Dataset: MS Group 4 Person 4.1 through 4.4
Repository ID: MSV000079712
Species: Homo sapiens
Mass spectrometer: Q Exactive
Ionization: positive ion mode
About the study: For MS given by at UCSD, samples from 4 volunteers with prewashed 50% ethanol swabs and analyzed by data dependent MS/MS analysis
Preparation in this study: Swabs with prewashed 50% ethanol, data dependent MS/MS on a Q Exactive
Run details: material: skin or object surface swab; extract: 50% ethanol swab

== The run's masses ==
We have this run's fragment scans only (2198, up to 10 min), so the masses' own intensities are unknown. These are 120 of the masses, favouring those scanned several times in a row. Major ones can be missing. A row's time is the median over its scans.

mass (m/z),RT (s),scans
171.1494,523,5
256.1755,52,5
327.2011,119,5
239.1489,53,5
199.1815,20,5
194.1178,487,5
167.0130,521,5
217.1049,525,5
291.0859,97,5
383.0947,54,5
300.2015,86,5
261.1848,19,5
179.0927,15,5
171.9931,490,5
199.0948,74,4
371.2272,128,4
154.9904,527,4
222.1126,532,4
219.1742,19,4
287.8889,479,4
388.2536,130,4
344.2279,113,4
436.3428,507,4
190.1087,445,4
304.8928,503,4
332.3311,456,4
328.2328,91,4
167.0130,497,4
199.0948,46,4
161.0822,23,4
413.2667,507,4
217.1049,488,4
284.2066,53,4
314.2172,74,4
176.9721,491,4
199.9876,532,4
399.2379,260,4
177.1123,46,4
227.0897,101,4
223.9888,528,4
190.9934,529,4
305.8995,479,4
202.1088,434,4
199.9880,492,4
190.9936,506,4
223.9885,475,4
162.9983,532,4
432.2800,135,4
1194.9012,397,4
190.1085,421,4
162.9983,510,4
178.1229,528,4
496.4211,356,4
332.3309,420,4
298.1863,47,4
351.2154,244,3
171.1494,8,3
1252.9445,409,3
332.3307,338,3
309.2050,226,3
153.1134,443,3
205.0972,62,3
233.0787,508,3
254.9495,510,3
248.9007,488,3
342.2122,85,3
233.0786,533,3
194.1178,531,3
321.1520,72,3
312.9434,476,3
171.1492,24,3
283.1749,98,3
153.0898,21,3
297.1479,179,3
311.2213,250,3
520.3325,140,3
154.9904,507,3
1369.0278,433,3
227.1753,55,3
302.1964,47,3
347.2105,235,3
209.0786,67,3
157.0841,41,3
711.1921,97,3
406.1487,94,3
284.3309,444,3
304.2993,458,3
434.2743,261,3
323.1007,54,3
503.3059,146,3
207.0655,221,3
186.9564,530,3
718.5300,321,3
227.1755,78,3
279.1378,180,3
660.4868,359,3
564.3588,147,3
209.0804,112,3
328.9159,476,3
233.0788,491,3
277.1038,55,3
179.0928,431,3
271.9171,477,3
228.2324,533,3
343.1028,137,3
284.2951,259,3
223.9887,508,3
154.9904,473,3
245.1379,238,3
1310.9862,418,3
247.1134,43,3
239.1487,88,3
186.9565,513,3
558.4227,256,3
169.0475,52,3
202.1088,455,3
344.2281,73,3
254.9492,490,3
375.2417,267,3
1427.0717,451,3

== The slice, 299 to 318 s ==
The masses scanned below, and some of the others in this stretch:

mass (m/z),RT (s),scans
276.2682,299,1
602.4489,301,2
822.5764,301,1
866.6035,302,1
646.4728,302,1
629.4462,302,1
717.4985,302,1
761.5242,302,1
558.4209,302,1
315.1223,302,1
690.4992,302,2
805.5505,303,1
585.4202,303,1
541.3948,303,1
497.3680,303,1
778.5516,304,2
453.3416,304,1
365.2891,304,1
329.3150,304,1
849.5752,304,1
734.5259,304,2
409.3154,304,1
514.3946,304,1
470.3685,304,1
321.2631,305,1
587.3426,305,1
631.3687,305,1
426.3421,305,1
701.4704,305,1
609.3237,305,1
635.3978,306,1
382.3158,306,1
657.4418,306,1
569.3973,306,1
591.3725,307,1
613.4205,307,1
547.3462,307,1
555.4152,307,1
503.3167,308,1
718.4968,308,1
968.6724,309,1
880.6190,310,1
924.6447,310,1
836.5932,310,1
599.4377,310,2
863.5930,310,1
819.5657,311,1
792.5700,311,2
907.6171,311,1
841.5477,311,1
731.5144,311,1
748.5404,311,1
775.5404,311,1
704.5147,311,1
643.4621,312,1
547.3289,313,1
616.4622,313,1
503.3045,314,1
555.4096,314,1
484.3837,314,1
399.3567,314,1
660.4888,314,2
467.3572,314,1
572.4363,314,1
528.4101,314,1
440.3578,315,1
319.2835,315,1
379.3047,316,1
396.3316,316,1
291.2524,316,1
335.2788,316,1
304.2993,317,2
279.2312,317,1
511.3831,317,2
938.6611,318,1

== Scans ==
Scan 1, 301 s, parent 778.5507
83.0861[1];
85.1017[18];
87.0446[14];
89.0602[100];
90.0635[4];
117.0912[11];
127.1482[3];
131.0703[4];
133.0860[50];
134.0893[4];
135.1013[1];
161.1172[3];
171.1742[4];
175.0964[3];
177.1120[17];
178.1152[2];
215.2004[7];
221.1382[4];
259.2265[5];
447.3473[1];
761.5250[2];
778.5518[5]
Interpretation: [M+NH4]+ of C37H76O15; a weak lead is CCCCCCCCCOCCOCCOCCOCCOCCOCCOCCOCCOCCOCCOCCOCCOCCOCCO or something close to it. Estimated probability 0.51.
Possible structures for C37H76O15 [M+NH4]+ (probability): CCCCCCCCCOCCOCCOCCOCCOCCOCCOCCOCCOCCOCCOCCOCCOCCOCCO, p=0.38; not listed, p=0.62
Assigned peaks: 85.1017 C6H13+; 87.0446 C4H7O2+; 89.0602 C4H9O2+; 117.0912 C6H13O2+; 171.1742 C11H23O+; 215.2004 C13H27O2+; 259.2265 C15H31O3+; 778.5518 precursor

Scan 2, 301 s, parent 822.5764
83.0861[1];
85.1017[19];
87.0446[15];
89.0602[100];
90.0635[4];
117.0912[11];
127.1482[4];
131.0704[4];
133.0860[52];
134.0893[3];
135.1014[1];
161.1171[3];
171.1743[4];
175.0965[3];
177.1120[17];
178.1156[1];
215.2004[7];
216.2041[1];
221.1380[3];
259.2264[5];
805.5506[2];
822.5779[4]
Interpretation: [M+NH4]+ of C39H80O16; a weak lead is CCCCCCCCCOCCOCCOCCOCCOCCOCCOCCOCCOCCOCCOCCOCCOCCOCCOCCO or something close to it. Estimated probability 0.50. Likely class: Organooxygen compounds.
Possible structures for C39H80O16 [M+NH4]+ (probability): CCCCCCCCCOCCOCCOCCOCCOCCOCCOCCOCCOCCOCCOCCOCCOCCOCCOCCO, p=0.34; CCCCCCC(C)COCCOCCOCCOCCOCCOCCOCCOCCOCCOCCOCCOCCOCCOCCOCCO (in silico), p=0.03; not listed, p=0.63
Assigned peaks: 85.1017 C6H13+; 87.0446 C4H7O2+; 89.0602 C4H9O2+; 117.0912 C6H13O2+; 215.2004 C13H27O2+; 259.2264 C15H31O3+; 822.5779 precursor

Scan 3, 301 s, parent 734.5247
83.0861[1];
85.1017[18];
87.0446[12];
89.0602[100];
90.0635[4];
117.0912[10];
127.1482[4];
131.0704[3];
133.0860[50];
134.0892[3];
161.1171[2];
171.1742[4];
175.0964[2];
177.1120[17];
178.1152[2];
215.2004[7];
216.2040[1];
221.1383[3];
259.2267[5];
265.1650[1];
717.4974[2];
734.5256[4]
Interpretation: [M+NH4]+ of C35H72O14; a weak lead is CCCCCCCCCOCCOCCOCCOCCOCCOCCOCCOCCOCCOCCOCCOCCOCCO or something close to it. Estimated probability 0.52. Likely class: Organooxygen compounds.
Possible structures for C35H72O14 [M+NH4]+ (probability): CCCCCCCCCOCCOCCOCCOCCOCCOCCOCCOCCOCCOCCOCCOCCOCCO, p=0.40; not listed, p=0.60
Assigned peaks: 85.1017 C6H13+; 87.0446 C4H7O2+; 89.0602 C4H9O2+; 117.0912 C6H13O2+; 215.2004 C13H27O2+; 259.2267 C15H31O3+; 734.5256 precursor

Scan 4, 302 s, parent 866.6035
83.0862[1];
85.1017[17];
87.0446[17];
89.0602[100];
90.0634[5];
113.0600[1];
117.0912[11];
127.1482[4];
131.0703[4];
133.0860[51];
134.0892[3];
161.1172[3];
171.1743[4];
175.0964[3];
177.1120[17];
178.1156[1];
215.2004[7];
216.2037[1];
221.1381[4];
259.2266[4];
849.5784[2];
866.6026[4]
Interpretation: [M+NH4]+ of C41H84O17; a weak lead is CCCCCCCCCOCCOCCOCCOCCOCCOCCOCCOCCOCCOCCOCCOCCOCCOCCOCCOCCO or something close to it. Estimated probability 0.51.
Possible structures for C41H84O17 [M+NH4]+ (probability): CCCCCCCCCOCCOCCOCCOCCOCCOCCOCCOCCOCCOCCOCCOCCOCCOCCOCCOCCO, p=0.41; not listed, p=0.59
Assigned peaks: 85.1017 C6H13+; 87.0446 C4H7O2+; 89.0602 C4H9O2+; 117.0912 C6H13O2+; 127.1482 C9H19+; 131.0703 C6H11O3+; 171.1743 C11H23O+; 215.2004 C13H27O2+; 259.2266 C15H31O3+; 866.6026 precursor

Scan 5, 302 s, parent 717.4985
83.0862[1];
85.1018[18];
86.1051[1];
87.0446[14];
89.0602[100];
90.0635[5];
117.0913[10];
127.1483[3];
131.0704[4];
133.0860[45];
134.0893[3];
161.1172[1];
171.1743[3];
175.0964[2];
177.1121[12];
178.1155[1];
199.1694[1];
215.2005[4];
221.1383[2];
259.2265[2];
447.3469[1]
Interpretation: Elutes with scan 3, and the two masses fit one molecule, C35H72O14, as [M+NH4]+ there and [M+H]+ here. Tentatively CCCCCCCCCOCCOCCOCCOCCOCCOCCOCCOCCOCCOCCOCCOCCOCCO (C35H72O14, [M+H]+). Estimated probability 0.52.
Possible structures for C35H72O14 [M+H]+ (probability): CCCCCCCCCOCCOCCOCCOCCOCCOCCOCCOCCOCCOCCOCCOCCOCCO, p=0.52; not listed, p=0.48
Assigned peaks: 85.1018 C6H13+; 87.0446 C4H7O2+; 89.0602 C4H9O2+; 117.0913 C6H13O2+

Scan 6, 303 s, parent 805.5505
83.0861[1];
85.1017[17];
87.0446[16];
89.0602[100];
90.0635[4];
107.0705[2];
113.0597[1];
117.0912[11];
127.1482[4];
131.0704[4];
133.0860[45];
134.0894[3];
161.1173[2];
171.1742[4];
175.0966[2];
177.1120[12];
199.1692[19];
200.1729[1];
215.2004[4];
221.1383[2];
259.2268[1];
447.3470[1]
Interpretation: Appears at about the same time as scan 2, and together they fit one molecule, C39H80O16, as [M+NH4]+ there and [M+H]+ here. So this ion is probably C39H81O16+.
Assigned peaks: 85.1017 C6H13+; 87.0446 C4H7O2+; 89.0602 C4H9O2+; 117.0912 C6H13O2+; 131.0704 C6H11O3+; 199.1692 C12H23O2+

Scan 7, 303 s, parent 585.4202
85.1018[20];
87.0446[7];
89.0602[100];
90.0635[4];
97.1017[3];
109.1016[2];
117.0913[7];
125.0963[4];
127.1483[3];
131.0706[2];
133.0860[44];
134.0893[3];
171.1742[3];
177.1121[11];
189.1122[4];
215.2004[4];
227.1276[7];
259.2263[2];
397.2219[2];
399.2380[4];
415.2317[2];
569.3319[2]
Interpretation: Ion C29H61O11+, likely [M+H]+ of C29H60O11; structure open. Estimated probability 0.95. Likely class: Organooxygen compounds.
Possible structures for C29H60O11 [M+H]+ (probability): CCCCCCCCCOCCOCCOCCOCCOCCOCCOCCOCCOCCOCCO, p=0.49; not listed, p=0.51
Assigned peaks: 85.1018 C6H13+; 87.0446 C4H7O2+; 89.0602 C4H9O2+; 117.0913 C6H13O2+; 227.1276 C12H19O4+

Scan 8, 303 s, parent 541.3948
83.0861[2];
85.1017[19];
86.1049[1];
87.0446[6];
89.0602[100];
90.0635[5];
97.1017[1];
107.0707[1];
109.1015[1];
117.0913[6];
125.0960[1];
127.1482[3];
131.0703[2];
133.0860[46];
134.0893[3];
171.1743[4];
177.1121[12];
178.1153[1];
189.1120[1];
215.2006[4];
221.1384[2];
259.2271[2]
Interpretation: [M+H]+ of C27H56O10; a weak lead is CCCCCCCCCOCCOCCOCCOCCOCCOCCOCCOCCOCCO or something close to it. Estimated probability 0.52. Likely class: Organooxygen compounds.
Possible structures for C27H56O10 [M+H]+ (probability): CCCCCCCCCOCCOCCOCCOCCOCCOCCOCCOCCOCCO, p=0.41; not listed, p=0.59
Assigned peaks: 85.1017 C6H13+; 87.0446 C4H7O2+; 89.0602 C4H9O2+; 117.0913 C6H13O2+; 215.2006 C13H27O2+

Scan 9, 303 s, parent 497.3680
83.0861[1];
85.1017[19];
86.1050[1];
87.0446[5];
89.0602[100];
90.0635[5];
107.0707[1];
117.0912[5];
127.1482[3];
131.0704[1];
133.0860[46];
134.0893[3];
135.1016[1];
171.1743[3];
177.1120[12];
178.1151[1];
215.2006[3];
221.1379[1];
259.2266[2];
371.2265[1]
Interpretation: Ion formula C25H53O9+; adduct and structure open. Estimated probability 0.99. Likely class: Organooxygen compounds.
Assigned peaks: 85.1017 C6H13+; 87.0446 C4H7O2+; 89.0602 C4H9O2+; 117.0912 C6H13O2+

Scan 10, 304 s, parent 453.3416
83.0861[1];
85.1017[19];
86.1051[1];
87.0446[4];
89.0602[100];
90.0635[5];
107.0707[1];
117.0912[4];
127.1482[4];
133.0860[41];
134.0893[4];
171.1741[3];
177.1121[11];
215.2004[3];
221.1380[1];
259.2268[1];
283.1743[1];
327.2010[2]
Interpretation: Ion formula C23H49O8+; adduct and structure open. Estimated probability 0.98. Likely class: Organooxygen compounds.
Assigned peaks: 85.1017 C6H13+; 89.0602 C4H9O2+; 117.0912 C6H13O2+

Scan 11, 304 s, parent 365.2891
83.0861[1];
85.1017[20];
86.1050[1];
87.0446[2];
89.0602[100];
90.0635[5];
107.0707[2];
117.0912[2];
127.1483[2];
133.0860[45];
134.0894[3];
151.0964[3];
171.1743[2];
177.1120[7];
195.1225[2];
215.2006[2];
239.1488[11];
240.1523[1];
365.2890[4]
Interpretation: Ion C19H41O6+, likely [M+H]+ of C19H40O6; structure open. Estimated probability 0.99. Likely class: Organooxygen compounds.
Possible structures for C19H40O6 [M+H]+ (probability): 3,6,9,12,15-Pentaoxatetracosan-1-ol, CCCCCCCCCOCCOCCOCCOCCOCCO, p=0.44; CCCCCC(C)CCOCCOCCOCCOCCOCCO, p=0.06; CCCCCCC(C)COCCOCCOCCOCCOCCO, p=0.04; CC(C)CCCCCCOCCOCCOCCOCCOCCO, p=0.04; CCC(C)CCCCCOCCOCCOCCOCCOCCO, p=0.03; not listed, p=0.39
Assigned peaks: 85.1017 C6H13+; 89.0602 C4H9O2+; 239.1488 C10H23O6+; 365.2890 precursor

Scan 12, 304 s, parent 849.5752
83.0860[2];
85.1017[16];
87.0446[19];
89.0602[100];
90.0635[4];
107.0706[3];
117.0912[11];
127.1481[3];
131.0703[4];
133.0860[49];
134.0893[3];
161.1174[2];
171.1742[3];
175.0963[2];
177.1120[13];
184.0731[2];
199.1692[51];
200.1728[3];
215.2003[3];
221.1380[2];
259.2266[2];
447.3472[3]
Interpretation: Appears at about the same time as scan 4, and the two masses fit one molecule, C41H84O17, as [M+NH4]+ there and [M+H]+ here. So this ion is probably C41H85O17+.
Assigned peaks: 85.1017 C6H13+; 87.0446 C4H7O2+; 89.0602 C4H9O2+; 117.0912 C6H13O2+; 131.0703 C6H11O3+; 199.1692 C12H23O2+

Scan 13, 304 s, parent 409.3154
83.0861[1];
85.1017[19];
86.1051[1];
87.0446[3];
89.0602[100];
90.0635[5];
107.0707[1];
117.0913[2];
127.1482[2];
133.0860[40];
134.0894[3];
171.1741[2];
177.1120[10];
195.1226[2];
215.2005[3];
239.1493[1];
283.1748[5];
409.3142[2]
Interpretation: Ion C21H45O7+, likely [M+H]+ of C21H44O7; structure open. Estimated probability 0.99. Likely class: Organooxygen compounds.
Possible structures for C21H44O7 [M+H]+ (probability): CCCCCCCCCOCCOCCOCCOCCOCCOCCO, p=0.49; not listed, p=0.51
Assigned peaks: 85.1017 C6H13+; 89.0602 C4H9O2+; 283.1748 C12H27O7+; 409.3142 precursor

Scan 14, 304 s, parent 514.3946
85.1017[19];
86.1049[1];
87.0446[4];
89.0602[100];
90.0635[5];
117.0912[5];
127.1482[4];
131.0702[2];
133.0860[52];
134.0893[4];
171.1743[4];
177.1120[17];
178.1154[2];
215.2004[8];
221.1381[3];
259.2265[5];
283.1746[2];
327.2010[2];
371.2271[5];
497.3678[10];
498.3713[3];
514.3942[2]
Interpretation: Tentatively CCCCCCCCCOCCOCCOCCOCCOCCOCCOCCOCCO (C25H52O9, [M+NH4]+). Estimated probability 0.65. Likely class: Organooxygen compounds.
Possible structures for C25H52O9 [M+NH4]+ (probability): CCCCCCCCCOCCOCCOCCOCCOCCOCCOCCOCCO, p=0.65; not listed, p=0.35
Assigned peaks: 85.1017 C6H13+; 87.0446 C4H7O2+; 89.0602 C4H9O2+; 117.0912 C6H13O2+; 127.1482 C9H19+; 215.2004 C13H27O2+; 259.2265 C15H31O3+; 371.2271 C16H35O9+; 497.3678 C25H53O9+ (NH3 lost); 514.3942 precursor

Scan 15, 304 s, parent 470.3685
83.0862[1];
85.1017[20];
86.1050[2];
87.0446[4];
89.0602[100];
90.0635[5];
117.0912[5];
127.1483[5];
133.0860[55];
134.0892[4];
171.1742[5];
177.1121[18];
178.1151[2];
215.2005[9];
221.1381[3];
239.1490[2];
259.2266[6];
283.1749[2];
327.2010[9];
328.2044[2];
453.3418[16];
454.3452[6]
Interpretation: Tentatively CCCCCCCCCOCCOCCOCCOCCOCCOCCOCCO (C23H48O8, [M+NH4]+). Estimated probability 0.62. Likely class: Organooxygen compounds.
Possible structures for C23H48O8 [M+NH4]+ (probability): CCCCCCCCCOCCOCCOCCOCCOCCOCCOCCO, p=0.62; not listed, p=0.38
Assigned peaks: 85.1017 C6H13+; 89.0602 C4H9O2+; 117.0912 C6H13O2+; 127.1483 C9H19+; 171.1742 C11H23O+; 215.2005 C13H27O2+; 327.2010 C14H31O8+; 453.3418 C23H49O8+ (NH3 lost)

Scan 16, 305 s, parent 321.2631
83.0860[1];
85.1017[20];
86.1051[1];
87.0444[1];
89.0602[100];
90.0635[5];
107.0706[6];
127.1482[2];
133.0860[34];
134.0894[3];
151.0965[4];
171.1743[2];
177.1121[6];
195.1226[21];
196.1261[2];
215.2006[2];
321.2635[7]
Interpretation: Ion C17H37O5+, likely [M+H]+ of C17H36O5; structure open. Estimated probability 1.00. Likely class: Organooxygen compounds.
Possible structures for C17H36O5 [M+H]+ (probability): 2-[2-[2-(2-nonoxyethoxy)ethoxy]ethoxy]ethanol, CCCCCCCCCOCCOCCOCCOCCO, p=0.49; 2-[2-[2-[2-(7-methyloctoxy)ethoxy]ethoxy]ethoxy]ethanol, CC(C)CCCCCCOCCOCCOCCOCCO, p=0.04; 2-[2-[2-[2-(2-methyloctoxy)ethoxy]ethoxy]ethoxy]ethanol, CCCCCCC(C)COCCOCCOCCOCCO, p=0.04; 2-[2-[2-[2-(3-methyloctoxy)ethoxy]ethoxy]ethoxy]ethanol, CCCCCC(C)CCOCCOCCOCCOCCO, p=0.04; 2-[2-[2-[2-(6-methyloctoxy)ethoxy]ethoxy]ethoxy]ethanol, CCC(C)CCCCCOCCOCCOCCOCCO, p=0.03; not listed, p=0.36
Assigned peaks: 85.1017 C6H13+; 107.0706 C4H11O3+; 151.0965 C6H15O4+; 195.1226 C8H19O5+; 321.2635 precursor

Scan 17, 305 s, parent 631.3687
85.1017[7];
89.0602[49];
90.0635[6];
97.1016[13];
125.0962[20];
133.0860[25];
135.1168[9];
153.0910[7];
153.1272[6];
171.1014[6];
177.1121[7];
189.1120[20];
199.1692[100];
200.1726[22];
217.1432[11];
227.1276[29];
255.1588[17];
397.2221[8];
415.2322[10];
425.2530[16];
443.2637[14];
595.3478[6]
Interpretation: Tentative composition C32H55O12+.
Assigned peaks: 85.1017 C6H13+; 89.0602 C4H9O2+; 97.1016 C7H13+; 125.0962 C8H13O+; 135.1168 C10H15+; 153.0910 C9H13O2+; 153.1272 C10H17O+; 171.1014 C9H15O3+; 189.1120 C9H17O4+; 199.1692 C12H23O2+; 217.1432 C11H21O4+; 227.1276 C12H19O4+; 255.1588 C14H23O4+; 397.2221 C21H33O7+; 415.2322 C21H35O8+; 425.2530 C23H37O7+; 443.2637 C23H39O8+; 595.3478 C32H51O10+ (2 H2O lost)

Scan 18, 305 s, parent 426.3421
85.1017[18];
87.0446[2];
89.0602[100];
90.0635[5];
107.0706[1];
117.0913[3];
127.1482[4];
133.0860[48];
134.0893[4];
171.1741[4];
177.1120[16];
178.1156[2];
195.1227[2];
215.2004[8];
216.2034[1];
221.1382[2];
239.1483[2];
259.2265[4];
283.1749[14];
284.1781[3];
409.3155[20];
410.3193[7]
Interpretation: Elutes with scan 13, and together they fit one molecule, C21H44O7, as [M+H]+ there and [M+NH4]+ here. Tentatively CCCCCCCCCOCCOCCOCCOCCOCCOCCO (C21H44O7, [M+NH4]+). Estimated probability 0.66. Likely class: Organooxygen compounds.
Possible structures for C21H44O7 [M+NH4]+ (probability): CCCCCCCCCOCCOCCOCCOCCOCCOCCO, p=0.66; not listed, p=0.34
Assigned peaks: 85.1017 C6H13+; 89.0602 C4H9O2+; 215.2004 C13H27O2+; 283.1749 C12H27O7+; 409.3155 C21H45O7+ (NH3 lost)

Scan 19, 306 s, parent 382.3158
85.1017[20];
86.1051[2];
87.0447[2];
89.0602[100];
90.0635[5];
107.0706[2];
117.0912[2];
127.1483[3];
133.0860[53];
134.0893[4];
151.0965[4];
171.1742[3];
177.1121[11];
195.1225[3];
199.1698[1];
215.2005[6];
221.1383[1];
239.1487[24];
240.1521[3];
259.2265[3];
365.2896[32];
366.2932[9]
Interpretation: Elutes with scan 11, and the two masses fit one molecule, C19H40O6, as [M+H]+ there and [M+NH4]+ here. The ion is then C19H44NO6+.
Assigned peaks: 85.1017 C6H13+; 89.0602 C4H9O2+; 151.0965 C6H15O4+; 239.1487 C10H23O6+; 365.2896 C19H41O6+ (NH3 lost)

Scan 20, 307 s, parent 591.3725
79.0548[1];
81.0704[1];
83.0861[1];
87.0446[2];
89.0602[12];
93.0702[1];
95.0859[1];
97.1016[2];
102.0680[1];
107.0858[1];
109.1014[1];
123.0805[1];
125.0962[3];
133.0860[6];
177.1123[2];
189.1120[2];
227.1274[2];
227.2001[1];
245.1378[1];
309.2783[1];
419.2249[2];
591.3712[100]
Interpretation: Tentatively CCCCCCCCCC(=O)OCCOCCOCCOCCOCCOCCOCCOCCOCCO (C28H56O11, [M+Na]+). Another ion of the same compound would help confirm this. Estimated probability 0.60.
Assigned peaks: 79.0548 C6H7+; 81.0704 C6H9+; 83.0861 C6H11+; 87.0446 C4H7O2+; 89.0602 C4H9O2+; 93.0702 C7H9+; 95.0859 C7H11+; 97.1016 C7H13+; 107.0858 C8H11+; 109.1014 C8H13+; 123.0805 C8H11O+; 125.0962 C8H13O+; 189.1120 C9H17O4+; 227.1274 C12H19O4+; 227.2001 C14H27O2+; 419.2249 C18H36NaO9+; 591.3712 precursor

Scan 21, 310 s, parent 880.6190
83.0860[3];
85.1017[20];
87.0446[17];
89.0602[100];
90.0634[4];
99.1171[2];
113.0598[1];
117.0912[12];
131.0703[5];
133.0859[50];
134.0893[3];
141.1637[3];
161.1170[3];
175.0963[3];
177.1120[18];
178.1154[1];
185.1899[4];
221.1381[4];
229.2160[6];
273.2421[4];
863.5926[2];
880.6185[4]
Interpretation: Ion C42H90NO17+, likely [M+NH4]+ of C42H86O17; structure open. Estimated probability 0.95. Likely class: Organooxygen compounds.
Assigned peaks: 85.1017 C6H13+; 87.0446 C4H7O2+; 89.0602 C4H9O2+; 117.0912 C6H13O2+; 131.0703 C6H11O3+; 229.2160 C14H29O2+; 273.2421 C16H33O3+; 880.6185 precursor

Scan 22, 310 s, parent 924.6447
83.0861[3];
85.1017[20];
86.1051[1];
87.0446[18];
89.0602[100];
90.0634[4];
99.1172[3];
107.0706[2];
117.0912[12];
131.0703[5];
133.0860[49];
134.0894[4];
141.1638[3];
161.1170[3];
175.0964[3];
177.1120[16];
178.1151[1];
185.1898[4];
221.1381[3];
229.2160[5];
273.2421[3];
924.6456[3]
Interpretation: [M+NH4]+ of C44H90O18; a weak lead is CCCCCCCCCCOCCOCCOCCOCCOCCOCCOCCOCCOCCOCCOCCOCCOCCOCCOCCOCCOCCO or something close to it. Estimated probability 0.52.
Possible structures for C44H90O18 [M+NH4]+ (probability): CCCCCCCCCCOCCOCCOCCOCCOCCOCCOCCOCCOCCOCCOCCOCCOCCOCCOCCOCCOCCO, p=0.41; not listed, p=0.59
Assigned peaks: 85.1017 C6H13+; 87.0446 C4H7O2+; 89.0602 C4H9O2+; 117.0912 C6H13O2+; 131.0703 C6H11O3+; 229.2160 C14H29O2+; 924.6456 precursor

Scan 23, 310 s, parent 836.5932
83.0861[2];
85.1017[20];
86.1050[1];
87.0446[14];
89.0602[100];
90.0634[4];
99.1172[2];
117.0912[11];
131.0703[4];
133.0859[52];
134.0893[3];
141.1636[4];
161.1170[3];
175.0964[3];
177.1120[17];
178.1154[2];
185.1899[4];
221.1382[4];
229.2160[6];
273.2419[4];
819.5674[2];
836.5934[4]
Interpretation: Ion C40H86NO16+, likely [M+NH4]+ of C40H82O16; structure open. Estimated probability 0.99. Likely class: Organooxygen compounds.
Possible structures for C40H82O16 [M+NH4]+ (probability): CCCCCCCCCCOCCOCCOCCOCCOCCOCCOCCOCCOCCOCCOCCOCCOCCOCCOCCO, p=0.43; not listed, p=0.57
Assigned peaks: 85.1017 C6H13+; 87.0446 C4H7O2+; 89.0602 C4H9O2+; 117.0912 C6H13O2+; 131.0703 C6H11O3+; 229.2160 C14H29O2+; 273.2419 C16H33O3+; 836.5934 precursor

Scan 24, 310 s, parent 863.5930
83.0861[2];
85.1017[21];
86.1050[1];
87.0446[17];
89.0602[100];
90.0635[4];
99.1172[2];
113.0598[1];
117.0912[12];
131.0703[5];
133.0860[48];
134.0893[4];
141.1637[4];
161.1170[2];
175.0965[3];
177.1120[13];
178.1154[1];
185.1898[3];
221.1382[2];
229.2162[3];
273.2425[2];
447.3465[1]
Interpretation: Comes out with scan 21, and the two masses fit one molecule, C42H86O17, as [M+NH4]+ there and [M+H]+ here. The ion is then C42H87O17+.
Assigned peaks: 85.1017 C6H13+; 87.0446 C4H7O2+; 89.0602 C4H9O2+; 117.0912 C6H13O2+; 131.0703 C6H11O3+

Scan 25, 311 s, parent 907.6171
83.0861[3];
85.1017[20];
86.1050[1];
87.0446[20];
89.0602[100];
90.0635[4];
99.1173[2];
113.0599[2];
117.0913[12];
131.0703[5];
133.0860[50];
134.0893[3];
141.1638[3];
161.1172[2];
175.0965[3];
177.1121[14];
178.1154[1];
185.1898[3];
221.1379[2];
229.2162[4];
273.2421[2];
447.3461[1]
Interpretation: Appears at about the same time as scan 22, and the two masses fit one molecule, C44H90O18, as [M+NH4]+ there and [M+H]+ here. The ion is then C44H91O18+.
Assigned peaks: 85.1017 C6H13+; 87.0446 C4H7O2+; 89.0602 C4H9O2+; 117.0913 C6H13O2+; 131.0703 C6H11O3+

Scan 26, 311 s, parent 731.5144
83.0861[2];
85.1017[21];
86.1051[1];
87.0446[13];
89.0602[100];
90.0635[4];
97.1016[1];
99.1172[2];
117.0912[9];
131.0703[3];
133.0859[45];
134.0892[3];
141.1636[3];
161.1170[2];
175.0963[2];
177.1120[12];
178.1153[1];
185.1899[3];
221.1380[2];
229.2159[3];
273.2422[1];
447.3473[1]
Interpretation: Ion formula C36H75O14+; adduct and structure open. Another ion of the same compound would help confirm this. Estimated probability 0.96.
Assigned peaks: 85.1017 C6H13+; 87.0446 C4H7O2+; 89.0602 C4H9O2+; 117.0912 C6H13O2+

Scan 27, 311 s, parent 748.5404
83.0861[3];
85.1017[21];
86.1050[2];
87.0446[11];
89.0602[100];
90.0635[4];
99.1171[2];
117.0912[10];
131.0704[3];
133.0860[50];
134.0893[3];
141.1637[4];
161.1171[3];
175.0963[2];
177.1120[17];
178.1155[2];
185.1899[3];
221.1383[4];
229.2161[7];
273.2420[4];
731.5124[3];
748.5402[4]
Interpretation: [M+NH4]+ of C36H74O14; a weak lead is CCCCCCCCCCOCCOCCOCCOCCOCCOCCOCCOCCOCCOCCOCCOCCOCCO or something close to it. Estimated probability 0.58. Likely class: Organooxygen compounds.
Assigned peaks: 85.1017 C6H13+; 87.0446 C4H7O2+; 89.0602 C4H9O2+; 117.0912 C6H13O2+; 141.1637 C10H21+; 229.2161 C14H29O2+; 748.5402 precursor

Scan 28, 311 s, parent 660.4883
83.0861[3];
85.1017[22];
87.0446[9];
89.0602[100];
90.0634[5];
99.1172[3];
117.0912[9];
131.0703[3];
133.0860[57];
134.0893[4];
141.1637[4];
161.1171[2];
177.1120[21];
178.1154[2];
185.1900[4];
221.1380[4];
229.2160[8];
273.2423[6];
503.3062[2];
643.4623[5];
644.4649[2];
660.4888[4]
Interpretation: [M+NH4]+ of C32H66O12; a weak lead is CCCCCCCCCCOCCOCCOCCOCCOCCOCCOCCOCCOCCOCCOCCO or something close to it. Estimated probability 0.58. Likely class: Organooxygen compounds.
Assigned peaks: 85.1017 C6H13+; 87.0446 C4H7O2+; 89.0602 C4H9O2+; 117.0912 C6H13O2+; 141.1637 C10H21+; 185.1900 C12H25O+; 221.1380 C10H21O5+; 229.2160 C14H29O2+; 273.2423 C16H33O3+; 643.4623 C32H67O12+ (NH3 lost); 660.4888 precursor

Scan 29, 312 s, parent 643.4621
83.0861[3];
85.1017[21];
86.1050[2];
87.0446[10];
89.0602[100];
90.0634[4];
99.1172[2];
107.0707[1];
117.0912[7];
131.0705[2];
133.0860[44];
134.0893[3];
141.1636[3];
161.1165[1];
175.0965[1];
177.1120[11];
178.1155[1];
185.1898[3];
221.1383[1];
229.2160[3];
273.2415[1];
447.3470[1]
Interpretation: Elutes with scan 28, and the two masses fit one molecule, C32H66O12, as [M+NH4]+ there and [M+H]+ here. So this ion is probably C32H67O12+.
Assigned peaks: 85.1017 C6H13+; 87.0446 C4H7O2+; 89.0602 C4H9O2+; 117.0912 C6H13O2+

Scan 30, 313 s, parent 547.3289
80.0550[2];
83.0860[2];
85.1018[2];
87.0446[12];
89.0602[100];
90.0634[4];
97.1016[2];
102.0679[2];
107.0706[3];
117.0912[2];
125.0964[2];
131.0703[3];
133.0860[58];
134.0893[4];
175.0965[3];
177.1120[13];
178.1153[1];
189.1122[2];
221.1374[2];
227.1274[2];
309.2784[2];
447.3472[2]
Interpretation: [M+H]+ of C24H50O13, probably dodecaethylene glycol, OCCOCCOCCOCCOCCOCCOCCOCCOCCOCCOCCOCCO. Estimated probability 0.83. Likely class: Organooxygen compounds.
Possible structures for C24H50O13 [M+H]+ (probability): dodecaethylene glycol, OCCOCCOCCOCCOCCOCCOCCOCCOCCOCCOCCOCCO, p=0.83; not listed, p=0.17
Assigned peaks: 87.0446 C4H7O2+; 89.0602 C4H9O2+ (*CCOCCO)

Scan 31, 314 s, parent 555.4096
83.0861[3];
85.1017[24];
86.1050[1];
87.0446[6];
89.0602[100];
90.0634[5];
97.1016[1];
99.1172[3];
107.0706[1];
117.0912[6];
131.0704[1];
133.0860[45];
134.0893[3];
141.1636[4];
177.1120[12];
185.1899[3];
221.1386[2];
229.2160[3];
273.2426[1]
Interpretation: Ion formula C28H59O10+; adduct and structure open. Estimated probability 1.00. Likely class: Organooxygen compounds.
Assigned peaks: 85.1017 C6H13+; 87.0446 C4H7O2+; 89.0602 C4H9O2+; 117.0912 C6H13O2+

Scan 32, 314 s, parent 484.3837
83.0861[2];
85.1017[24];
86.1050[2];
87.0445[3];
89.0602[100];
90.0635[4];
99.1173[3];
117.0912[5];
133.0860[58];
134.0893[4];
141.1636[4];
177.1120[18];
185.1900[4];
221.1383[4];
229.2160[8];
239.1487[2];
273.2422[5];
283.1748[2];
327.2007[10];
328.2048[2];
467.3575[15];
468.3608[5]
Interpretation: [M+NH4]+ of C24H50O8; a weak lead is CCCCCCCCCCOCCOCCOCCOCCOCCOCCOCCO or something close to it. Estimated probability 0.66. Likely class: Organooxygen compounds.
Assigned peaks: 85.1017 C6H13+; 89.0602 C4H9O2+; 117.0912 C6H13O2+; 141.1636 C10H21+; 229.2160 C14H29O2+; 327.2007 C14H31O8+; 467.3575 C24H51O8+ (NH3 lost)

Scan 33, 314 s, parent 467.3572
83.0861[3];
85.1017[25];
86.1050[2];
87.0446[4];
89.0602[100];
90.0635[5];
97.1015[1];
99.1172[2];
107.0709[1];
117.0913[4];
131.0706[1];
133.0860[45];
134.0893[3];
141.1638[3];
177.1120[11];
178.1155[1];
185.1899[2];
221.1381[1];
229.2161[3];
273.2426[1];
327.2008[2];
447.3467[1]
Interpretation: Comes out with scan 32, and the two masses fit one molecule, C24H50O8, as [M+NH4]+ there and [M+H]+ here. The ion is then C24H51O8+.
Assigned peaks: 85.1017 C6H13+; 87.0446 C4H7O2+; 89.0602 C4H9O2+

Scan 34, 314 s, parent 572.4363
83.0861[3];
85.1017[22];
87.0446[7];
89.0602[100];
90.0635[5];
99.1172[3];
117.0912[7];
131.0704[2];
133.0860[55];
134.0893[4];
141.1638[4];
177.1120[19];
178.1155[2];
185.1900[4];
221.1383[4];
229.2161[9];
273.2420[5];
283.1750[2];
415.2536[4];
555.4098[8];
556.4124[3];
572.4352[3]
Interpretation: [M+NH4]+ of C28H58O10; a weak lead is CCCCCCCCCCOCCOCCOCCOCCOCCOCCOCCOCCOCCO or something close to it. Estimated probability 0.52. Likely class: Organooxygen compounds.
Assigned peaks: 85.1017 C6H13+; 87.0446 C4H7O2+; 89.0602 C4H9O2+; 117.0912 C6H13O2+; 141.1638 C10H21+; 185.1900 C12H25O+; 229.2161 C14H29O2+; 273.2420 C16H33O3+; 415.2536 C18H39O10+; 555.4098 C28H59O10+ (NH3 lost); 572.4352 precursor

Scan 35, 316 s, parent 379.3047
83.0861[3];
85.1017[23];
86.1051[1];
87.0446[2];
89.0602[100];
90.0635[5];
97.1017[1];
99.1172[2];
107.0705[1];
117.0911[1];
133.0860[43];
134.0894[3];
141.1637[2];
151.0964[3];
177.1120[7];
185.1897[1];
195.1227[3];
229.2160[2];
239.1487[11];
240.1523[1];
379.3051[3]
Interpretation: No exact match. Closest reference: Laureth-5, CCCCCCCCCCCCOCCOCCOCCOCCOCCO ([M+H]+ 407.3367), shifted by -28.0313 (-C2H4). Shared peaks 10, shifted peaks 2. Likely C20H42O6, observed as [M+H]+. Reads as C2H4 fewer (chain two carbons shorter). The scaffold is a hypothesis.
Assigned peaks: 83.0861 C6H11+; 85.1017 C6H13+; 89.0602 C4H9O2+; 97.1017 C7H13+; 99.1172 C7H15+; 117.0911 C6H13O2+; 141.1637 C10H21+; 151.0964 C6H15O4+; 195.1227 C8H19O5+; 239.1487 C10H23O6+; 379.3051 precursor

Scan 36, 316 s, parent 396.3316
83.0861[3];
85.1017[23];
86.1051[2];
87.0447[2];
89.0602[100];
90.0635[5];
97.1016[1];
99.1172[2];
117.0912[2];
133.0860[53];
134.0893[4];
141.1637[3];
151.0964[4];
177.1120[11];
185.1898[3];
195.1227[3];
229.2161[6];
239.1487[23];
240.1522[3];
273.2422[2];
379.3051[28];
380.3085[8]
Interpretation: Elutes with scan 35, and the two masses fit one molecule, C20H42O6, as [M+H]+ there and [M+NH4]+ here. [M+NH4]+ of C20H42O6; a weak lead is 2-[2-[2-[2-(2-decoxyethoxy)ethoxy]ethoxy]ethoxy]ethanol, CCCCCCCCCCOCCOCCOCCOCCOCCO or something close to it. Estimated probability 0.51. Likely class: Organooxygen compounds.
Assigned peaks: 85.1017 C6H13+; 89.0602 C4H9O2+; 151.0964 C6H15O4+; 239.1487 C10H23O6+; 379.3051 C20H43O6+ (NH3 lost)

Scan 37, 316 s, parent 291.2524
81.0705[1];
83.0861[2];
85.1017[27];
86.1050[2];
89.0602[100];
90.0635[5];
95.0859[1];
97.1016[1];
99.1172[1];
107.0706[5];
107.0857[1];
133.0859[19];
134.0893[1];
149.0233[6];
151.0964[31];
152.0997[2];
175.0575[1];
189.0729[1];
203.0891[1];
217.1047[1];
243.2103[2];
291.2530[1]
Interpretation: [M+H]+ of C16H34O4; a weak lead is 2-[2-(2-decoxyethoxy)ethoxy]ethanol, CCCCCCCCCCOCCOCCOCCO or something close to it. Estimated probability 0.53. Likely class: Organooxygen compounds.
Assigned peaks: 85.1017 C6H13+; 107.0706 C4H11O3+; 151.0964 C6H15O4+; 291.2530 precursor

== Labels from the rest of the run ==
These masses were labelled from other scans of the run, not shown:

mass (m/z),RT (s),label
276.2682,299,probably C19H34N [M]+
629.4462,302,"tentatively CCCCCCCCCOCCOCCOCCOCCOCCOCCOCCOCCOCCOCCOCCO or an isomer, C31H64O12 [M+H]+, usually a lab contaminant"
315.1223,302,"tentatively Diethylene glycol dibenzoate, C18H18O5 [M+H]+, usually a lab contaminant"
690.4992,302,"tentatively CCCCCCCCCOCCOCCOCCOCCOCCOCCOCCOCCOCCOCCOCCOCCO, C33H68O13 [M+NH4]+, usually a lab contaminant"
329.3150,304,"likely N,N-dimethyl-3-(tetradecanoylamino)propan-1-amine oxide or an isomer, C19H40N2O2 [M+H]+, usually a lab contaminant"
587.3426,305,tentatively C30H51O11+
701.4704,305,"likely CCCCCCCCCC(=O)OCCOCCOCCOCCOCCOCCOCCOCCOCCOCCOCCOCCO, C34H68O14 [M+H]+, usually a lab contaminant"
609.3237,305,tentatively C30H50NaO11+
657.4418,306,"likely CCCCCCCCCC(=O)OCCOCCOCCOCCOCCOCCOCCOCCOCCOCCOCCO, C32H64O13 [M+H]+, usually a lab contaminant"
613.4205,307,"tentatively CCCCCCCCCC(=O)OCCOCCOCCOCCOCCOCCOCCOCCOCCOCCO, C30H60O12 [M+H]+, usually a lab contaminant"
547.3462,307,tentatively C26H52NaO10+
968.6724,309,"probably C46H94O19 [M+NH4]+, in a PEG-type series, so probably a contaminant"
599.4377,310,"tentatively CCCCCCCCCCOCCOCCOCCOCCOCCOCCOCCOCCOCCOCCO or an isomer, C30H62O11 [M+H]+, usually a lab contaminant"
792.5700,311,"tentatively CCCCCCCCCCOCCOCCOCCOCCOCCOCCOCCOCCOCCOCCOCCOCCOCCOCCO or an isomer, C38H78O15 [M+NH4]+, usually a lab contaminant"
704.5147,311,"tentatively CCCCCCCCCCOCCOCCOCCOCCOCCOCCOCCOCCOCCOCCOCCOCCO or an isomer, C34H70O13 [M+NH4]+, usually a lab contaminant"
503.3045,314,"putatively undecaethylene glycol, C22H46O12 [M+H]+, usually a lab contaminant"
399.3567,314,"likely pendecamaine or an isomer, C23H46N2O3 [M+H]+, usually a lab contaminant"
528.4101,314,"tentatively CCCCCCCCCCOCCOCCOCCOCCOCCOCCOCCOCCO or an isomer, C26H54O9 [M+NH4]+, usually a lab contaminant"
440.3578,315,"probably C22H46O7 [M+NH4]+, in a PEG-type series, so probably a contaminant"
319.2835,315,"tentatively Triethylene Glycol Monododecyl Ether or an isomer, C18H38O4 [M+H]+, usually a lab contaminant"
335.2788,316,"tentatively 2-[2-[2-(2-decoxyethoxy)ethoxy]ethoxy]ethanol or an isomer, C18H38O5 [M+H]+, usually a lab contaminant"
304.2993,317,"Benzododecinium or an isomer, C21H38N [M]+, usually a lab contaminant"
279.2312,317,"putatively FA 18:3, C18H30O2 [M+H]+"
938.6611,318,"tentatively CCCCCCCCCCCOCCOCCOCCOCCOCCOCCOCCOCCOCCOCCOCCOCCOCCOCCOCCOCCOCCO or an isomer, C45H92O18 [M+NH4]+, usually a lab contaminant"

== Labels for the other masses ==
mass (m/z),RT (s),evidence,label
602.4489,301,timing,"probably [M+NH4]+ of the molecule that gives 585.4202 (C29H60O11), in a PEG-type series, so probably a contaminant"
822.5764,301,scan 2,"tentatively CCCCCCCCCOCCOCCOCCOCCOCCOCCOCCOCCOCCOCCOCCOCCOCCOCCOCCO or an isomer, C39H80O16 [M+NH4]+, usually a lab contaminant"
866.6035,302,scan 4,"tentatively CCCCCCCCCOCCOCCOCCOCCOCCOCCOCCOCCOCCOCCOCCOCCOCCOCCOCCOCCO or an isomer, C41H84O17 [M+NH4]+, usually a lab contaminant"
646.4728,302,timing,"probably [M+NH4]+ of the molecule that gives 629.4462 (tentatively CCCCCCCCCOCCOCCOCCOCCOCCOCCOCCOCCOCCOCCOCCO or an isomer), usually a lab contaminant"
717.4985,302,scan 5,"tentatively CCCCCCCCCOCCOCCOCCOCCOCCOCCOCCOCCOCCOCCOCCOCCOCCO, C35H72O14 [M+H]+, usually a lab contaminant"
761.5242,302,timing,"probably [M+H]+ of the molecule that gives 778.5516 (C37H76O15), usually a lab contaminant"
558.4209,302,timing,"probably [M+NH4]+ of the molecule that gives 541.3948 (tentatively CCCCCCCCCOCCOCCOCCOCCOCCOCCOCCOCCOCCO or an isomer), usually a lab contaminant"
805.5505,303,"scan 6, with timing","probably [M+H]+ of the molecule that gives 822.5764 (C39H80O16), usually a lab contaminant"
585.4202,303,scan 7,"probably C29H60O11 [M+H]+, in a PEG-type series, so probably a contaminant"
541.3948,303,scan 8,"tentatively CCCCCCCCCOCCOCCOCCOCCOCCOCCOCCOCCOCCO or an isomer, C27H56O10 [M+H]+, usually a lab contaminant"
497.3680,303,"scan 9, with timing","probably [M+H]+ of the molecule that gives 514.3946 (tentatively CCCCCCCCCOCCOCCOCCOCCOCCOCCOCCOCCO), usually a lab contaminant"
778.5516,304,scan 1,"tentatively CCCCCCCCCOCCOCCOCCOCCOCCOCCOCCOCCOCCOCCOCCOCCOCCOCCO or an isomer, C37H76O15 [M+NH4]+, usually a lab contaminant"
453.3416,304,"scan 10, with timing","probably [M+H]+ of the molecule that gives 470.3685 (tentatively CCCCCCCCCOCCOCCOCCOCCOCCOCCOCCO), usually a lab contaminant"
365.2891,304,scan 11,"probably C19H40O6 [M+H]+, in a PEG-type series, so probably a contaminant"
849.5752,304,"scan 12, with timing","probably [M+H]+ of the molecule that gives 866.6035 (C41H84O17), usually a lab contaminant"
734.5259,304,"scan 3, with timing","probably [M+NH4]+ of the molecule that gives 717.4985 (C35H72O14), usually a lab contaminant"
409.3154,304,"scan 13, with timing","probably [M+H]+ of the molecule that gives 426.3421 (tentatively CCCCCCCCCOCCOCCOCCOCCOCCOCCO), usually a lab contaminant"
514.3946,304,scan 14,"tentatively CCCCCCCCCOCCOCCOCCOCCOCCOCCOCCOCCO, C25H52O9 [M+NH4]+, usually a lab contaminant"
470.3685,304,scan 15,"tentatively CCCCCCCCCOCCOCCOCCOCCOCCOCCOCCO, C23H48O8 [M+NH4]+, usually a lab contaminant"
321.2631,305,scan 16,"probably C17H36O5 [M+H]+, in a PEG-type series, so probably a contaminant"
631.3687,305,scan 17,tentatively C32H55O12+
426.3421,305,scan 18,"tentatively CCCCCCCCCOCCOCCOCCOCCOCCOCCO, C21H44O7 [M+NH4]+, usually a lab contaminant"
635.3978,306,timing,"probably [M+Na]+ of the molecule that gives 613.4205 (C30H60O12), usually a lab contaminant"
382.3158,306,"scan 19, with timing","probably [M+NH4]+ of the molecule that gives 365.2891 (C19H40O6), in a PEG-type series, so probably a contaminant"
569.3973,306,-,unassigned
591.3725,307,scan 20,"tentatively CCCCCCCCCC(=O)OCCOCCOCCOCCOCCOCCOCCOCCOCCO, C28H56O11 [M+Na]+, usually a lab contaminant"
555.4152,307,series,"likely an ethoxylated polymer, one of a series with steps of C2H4O"
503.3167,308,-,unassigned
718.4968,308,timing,"probably [M+NH4]+ of the molecule that gives 701.4704 (C34H68O14), usually a lab contaminant"
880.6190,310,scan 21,"probably C42H86O17 [M+NH4]+, in a PEG-type series, so probably a contaminant"
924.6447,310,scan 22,"tentatively CCCCCCCCCCOCCOCCOCCOCCOCCOCCOCCOCCOCCOCCOCCOCCOCCOCCOCCOCCOCCO or an isomer, C44H90O18 [M+NH4]+, usually a lab contaminant"
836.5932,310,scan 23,"probably C40H82O16 [M+NH4]+, in a PEG-type series, so probably a contaminant"
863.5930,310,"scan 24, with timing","probably [M+H]+ of the molecule that gives 880.6190 (C42H86O17), in a PEG-type series, so probably a contaminant"
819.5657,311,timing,"probably [M+H]+ of the molecule that gives 836.5932 (C40H82O16), in a PEG-type series, so probably a contaminant"
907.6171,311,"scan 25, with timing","probably [M+H]+ of the molecule that gives 924.6447 (C44H90O18), usually a lab contaminant"
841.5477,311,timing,"probably [M+Na]+ of the molecule that gives 836.5932 (C40H82O16), in a PEG-type series, so probably a contaminant"
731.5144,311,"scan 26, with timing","probably [M+H]+ of the molecule that gives 748.5404 (C36H74O14), usually a lab contaminant"
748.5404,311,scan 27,"tentatively CCCCCCCCCCOCCOCCOCCOCCOCCOCCOCCOCCOCCOCCOCCOCCOCCO or an isomer, C36H74O14 [M+NH4]+, usually a lab contaminant"
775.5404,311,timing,"probably [M+H]+ of the molecule that gives 792.5700 (C38H78O15), usually a lab contaminant"
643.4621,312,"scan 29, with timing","probably [M+H]+ of the molecule that gives 660.4888 (tentatively CCCCCCCCCCOCCOCCOCCOCCOCCOCCOCCOCCOCCOCCOCCO or an isomer), usually a lab contaminant"
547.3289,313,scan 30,"likely dodecaethylene glycol, C24H50O13 [M+H]+, usually a lab contaminant"
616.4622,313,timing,"probably [M+NH4]+ of the molecule that gives 599.4377 (tentatively CCCCCCCCCCOCCOCCOCCOCCOCCOCCOCCOCCOCCOCCO or an isomer), usually a lab contaminant"
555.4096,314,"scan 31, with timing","probably [M+H]+ of the molecule that gives 572.4363 (tentatively CCCCCCCCCCOCCOCCOCCOCCOCCOCCOCCOCCOCCO or an isomer), usually a lab contaminant"
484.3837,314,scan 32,"tentatively CCCCCCCCCCOCCOCCOCCOCCOCCOCCOCCO or an isomer, C24H50O8 [M+NH4]+, usually a lab contaminant"
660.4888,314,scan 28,"tentatively CCCCCCCCCCOCCOCCOCCOCCOCCOCCOCCOCCOCCOCCOCCO or an isomer, C32H66O12 [M+NH4]+, usually a lab contaminant"
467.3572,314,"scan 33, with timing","probably [M+H]+ of the molecule that gives 484.3837 (tentatively CCCCCCCCCCOCCOCCOCCOCCOCCOCCOCCO or an isomer), usually a lab contaminant"
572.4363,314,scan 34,"tentatively CCCCCCCCCCOCCOCCOCCOCCOCCOCCOCCOCCOCCO or an isomer, C28H58O10 [M+NH4]+, usually a lab contaminant"
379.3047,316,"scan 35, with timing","probably [M+H]+ of the molecule that gives 396.3316 (C20H42O6), usually a lab contaminant"
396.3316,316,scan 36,"tentatively 2-[2-[2-[2-(2-decoxyethoxy)ethoxy]ethoxy]ethoxy]ethanol or an isomer, C20H42O6 [M+NH4]+, usually a lab contaminant"
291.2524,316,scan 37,"tentatively 2-[2-(2-decoxyethoxy)ethoxy]ethanol or an isomer, C16H34O4 [M+H]+, usually a lab contaminant"
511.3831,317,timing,"probably [M+H]+ of the molecule that gives 528.4101 (tentatively CCCCCCCCCCOCCOCCOCCOCCOCCOCCOCCOCCO or an isomer), usually a lab contaminant"

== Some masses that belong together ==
- At 301 s, 2 masses probably come from one molecule, tentatively CCCCCCCCCOCCOCCOCCOCCOCCOCCOCCOCCOCCOCCOCCOCCOCCOCCOCCO or an isomer (C39H80O16), usually a lab contaminant: 822.5764 [M+NH4]+ and 805.5505 [M+H]+.
- At 302 s, 2 masses probably come from one molecule, tentatively CCCCCCCCCOCCOCCOCCOCCOCCOCCOCCOCCOCCOCCOCCOCCOCCOCCOCCOCCO or an isomer (C41H84O17), usually a lab contaminant: 866.6035 [M+NH4]+ and 849.5752 [M+H]+.
- At 302 s, 2 masses probably come from one molecule, tentatively CCCCCCCCCOCCOCCOCCOCCOCCOCCOCCOCCOCCOCCOCCO or an isomer (C31H64O12), usually a lab contaminant: 629.4462 [M+H]+ and 646.4728 [M+NH4]+.
- At 302 s, 2 masses probably come from one molecule, tentatively CCCCCCCCCOCCOCCOCCOCCOCCOCCOCCOCCOCCOCCOCCOCCOCCO (C35H72O14), usually a lab contaminant: 717.4985 [M+H]+ and 734.5259 [M+NH4]+.
- At 303 s, 2 masses probably come from one molecule, C29H60O11, in a PEG-type series, so probably a contaminant: 585.4202 [M+H]+ and 602.4489 [M+NH4]+.
- At 303 s, 2 masses probably come from one molecule, tentatively CCCCCCCCCOCCOCCOCCOCCOCCOCCOCCOCCOCCO or an isomer (C27H56O10), usually a lab contaminant: 541.3948 [M+H]+ and 558.4209 [M+NH4]+.
- At 304 s, 2 masses probably come from one molecule, tentatively CCCCCCCCCOCCOCCOCCOCCOCCOCCOCCOCCOCCOCCOCCOCCOCCOCCO or an isomer (C37H76O15), usually a lab contaminant: 778.5516 [M+NH4]+ and 761.5242 [M+H]+.
- At 304 s, 2 masses probably come from one molecule, C19H40O6, in a PEG-type series, so probably a contaminant: 365.2891 [M+H]+ and 382.3158 [M+NH4]+.
- At 304 s, 2 masses probably come from one molecule, tentatively CCCCCCCCCOCCOCCOCCOCCOCCOCCOCCOCCO (C25H52O9), usually a lab contaminant: 514.3946 [M+NH4]+ and 497.3680 [M+H]+.
- At 304 s, 2 masses probably come from one molecule, tentatively CCCCCCCCCOCCOCCOCCOCCOCCOCCOCCO (C23H48O8), usually a lab contaminant: 470.3685 [M+NH4]+ and 453.3416 [M+H]+.
- At 305 s, 2 masses probably come from one molecule, tentatively CCCCCCCCCOCCOCCOCCOCCOCCOCCO (C21H44O7), usually a lab contaminant: 426.3421 [M+NH4]+ and 409.3154 [M+H]+.
- At 305 s, 2 masses probably come from one molecule, likely CCCCCCCCCC(=O)OCCOCCOCCOCCOCCOCCOCCOCCOCCOCCOCCOCCO (C34H68O14), usually a lab contaminant: 701.4704 [M+H]+ and 718.4968 [M+NH4]+.
- At 307 s, 2 masses probably come from one molecule, tentatively CCCCCCCCCC(=O)OCCOCCOCCOCCOCCOCCOCCOCCOCCOCCO (C30H60O12), usually a lab contaminant: 613.4205 [M+H]+ and 635.3978 [M+Na]+.
- At 310 s, 2 masses probably come from one molecule, C42H86O17, in a PEG-type series, so probably a contaminant: 880.6190 [M+NH4]+ and 863.5930 [M+H]+.
- At 310 s, 2 masses probably come from one molecule, tentatively CCCCCCCCCCOCCOCCOCCOCCOCCOCCOCCOCCOCCOCCOCCOCCOCCOCCOCCOCCOCCO or an isomer (C44H90O18), usually a lab contaminant: 924.6447 [M+NH4]+ and 907.6171 [M+H]+.
- At 310 s, 3 masses probably come from one molecule, C40H82O16, in a PEG-type series, so probably a contaminant: 836.5932 [M+NH4]+, 819.5657 [M+H]+ and 841.5477 [M+Na]+.
- At 310 s, 2 masses probably come from one molecule, tentatively CCCCCCCCCCOCCOCCOCCOCCOCCOCCOCCOCCOCCOCCO or an isomer (C30H62O11), usually a lab contaminant: 599.4377 [M+H]+ and 616.4622 [M+NH4]+.
- At 311 s, 2 masses probably come from one molecule, tentatively CCCCCCCCCCOCCOCCOCCOCCOCCOCCOCCOCCOCCOCCOCCOCCOCCOCCO or an isomer (C38H78O15), usually a lab contaminant: 792.5700 [M+NH4]+ and 775.5404 [M+H]+.
- At 311 s, 2 masses probably come from one molecule, tentatively CCCCCCCCCCOCCOCCOCCOCCOCCOCCOCCOCCOCCOCCOCCOCCOCCO or an isomer (C36H74O14), usually a lab contaminant: 748.5404 [M+NH4]+ and 731.5144 [M+H]+.
- At 314 s, 2 masses probably come from one molecule, tentatively CCCCCCCCCCOCCOCCOCCOCCOCCOCCOCCO or an isomer (C24H50O8), usually a lab contaminant: 484.3837 [M+NH4]+ and 467.3572 [M+H]+.
- At 314 s, 2 masses probably come from one molecule, tentatively CCCCCCCCCCOCCOCCOCCOCCOCCOCCOCCOCCOCCOCCOCCO or an isomer (C32H66O12), usually a lab contaminant: 660.4888 [M+NH4]+ and 643.4621 [M+H]+.
- At 314 s, 2 masses probably come from one molecule, tentatively CCCCCCCCCCOCCOCCOCCOCCOCCOCCOCCOCCOCCO or an isomer (C28H58O10), usually a lab contaminant: 572.4363 [M+NH4]+ and 555.4096 [M+H]+.
- At 314 s, 2 masses probably come from one molecule, tentatively CCCCCCCCCCOCCOCCOCCOCCOCCOCCOCCOCCO or an isomer (C26H54O9), usually a lab contaminant: 528.4101 [M+NH4]+ and 511.3831 [M+H]+.
- At 316 s, 2 masses probably come from one molecule, tentatively 2-[2-[2-[2-(2-decoxyethoxy)ethoxy]ethoxy]ethoxy]ethanol or an isomer (C20H42O6), usually a lab contaminant: 396.3316 [M+NH4]+ and 379.3047 [M+H]+.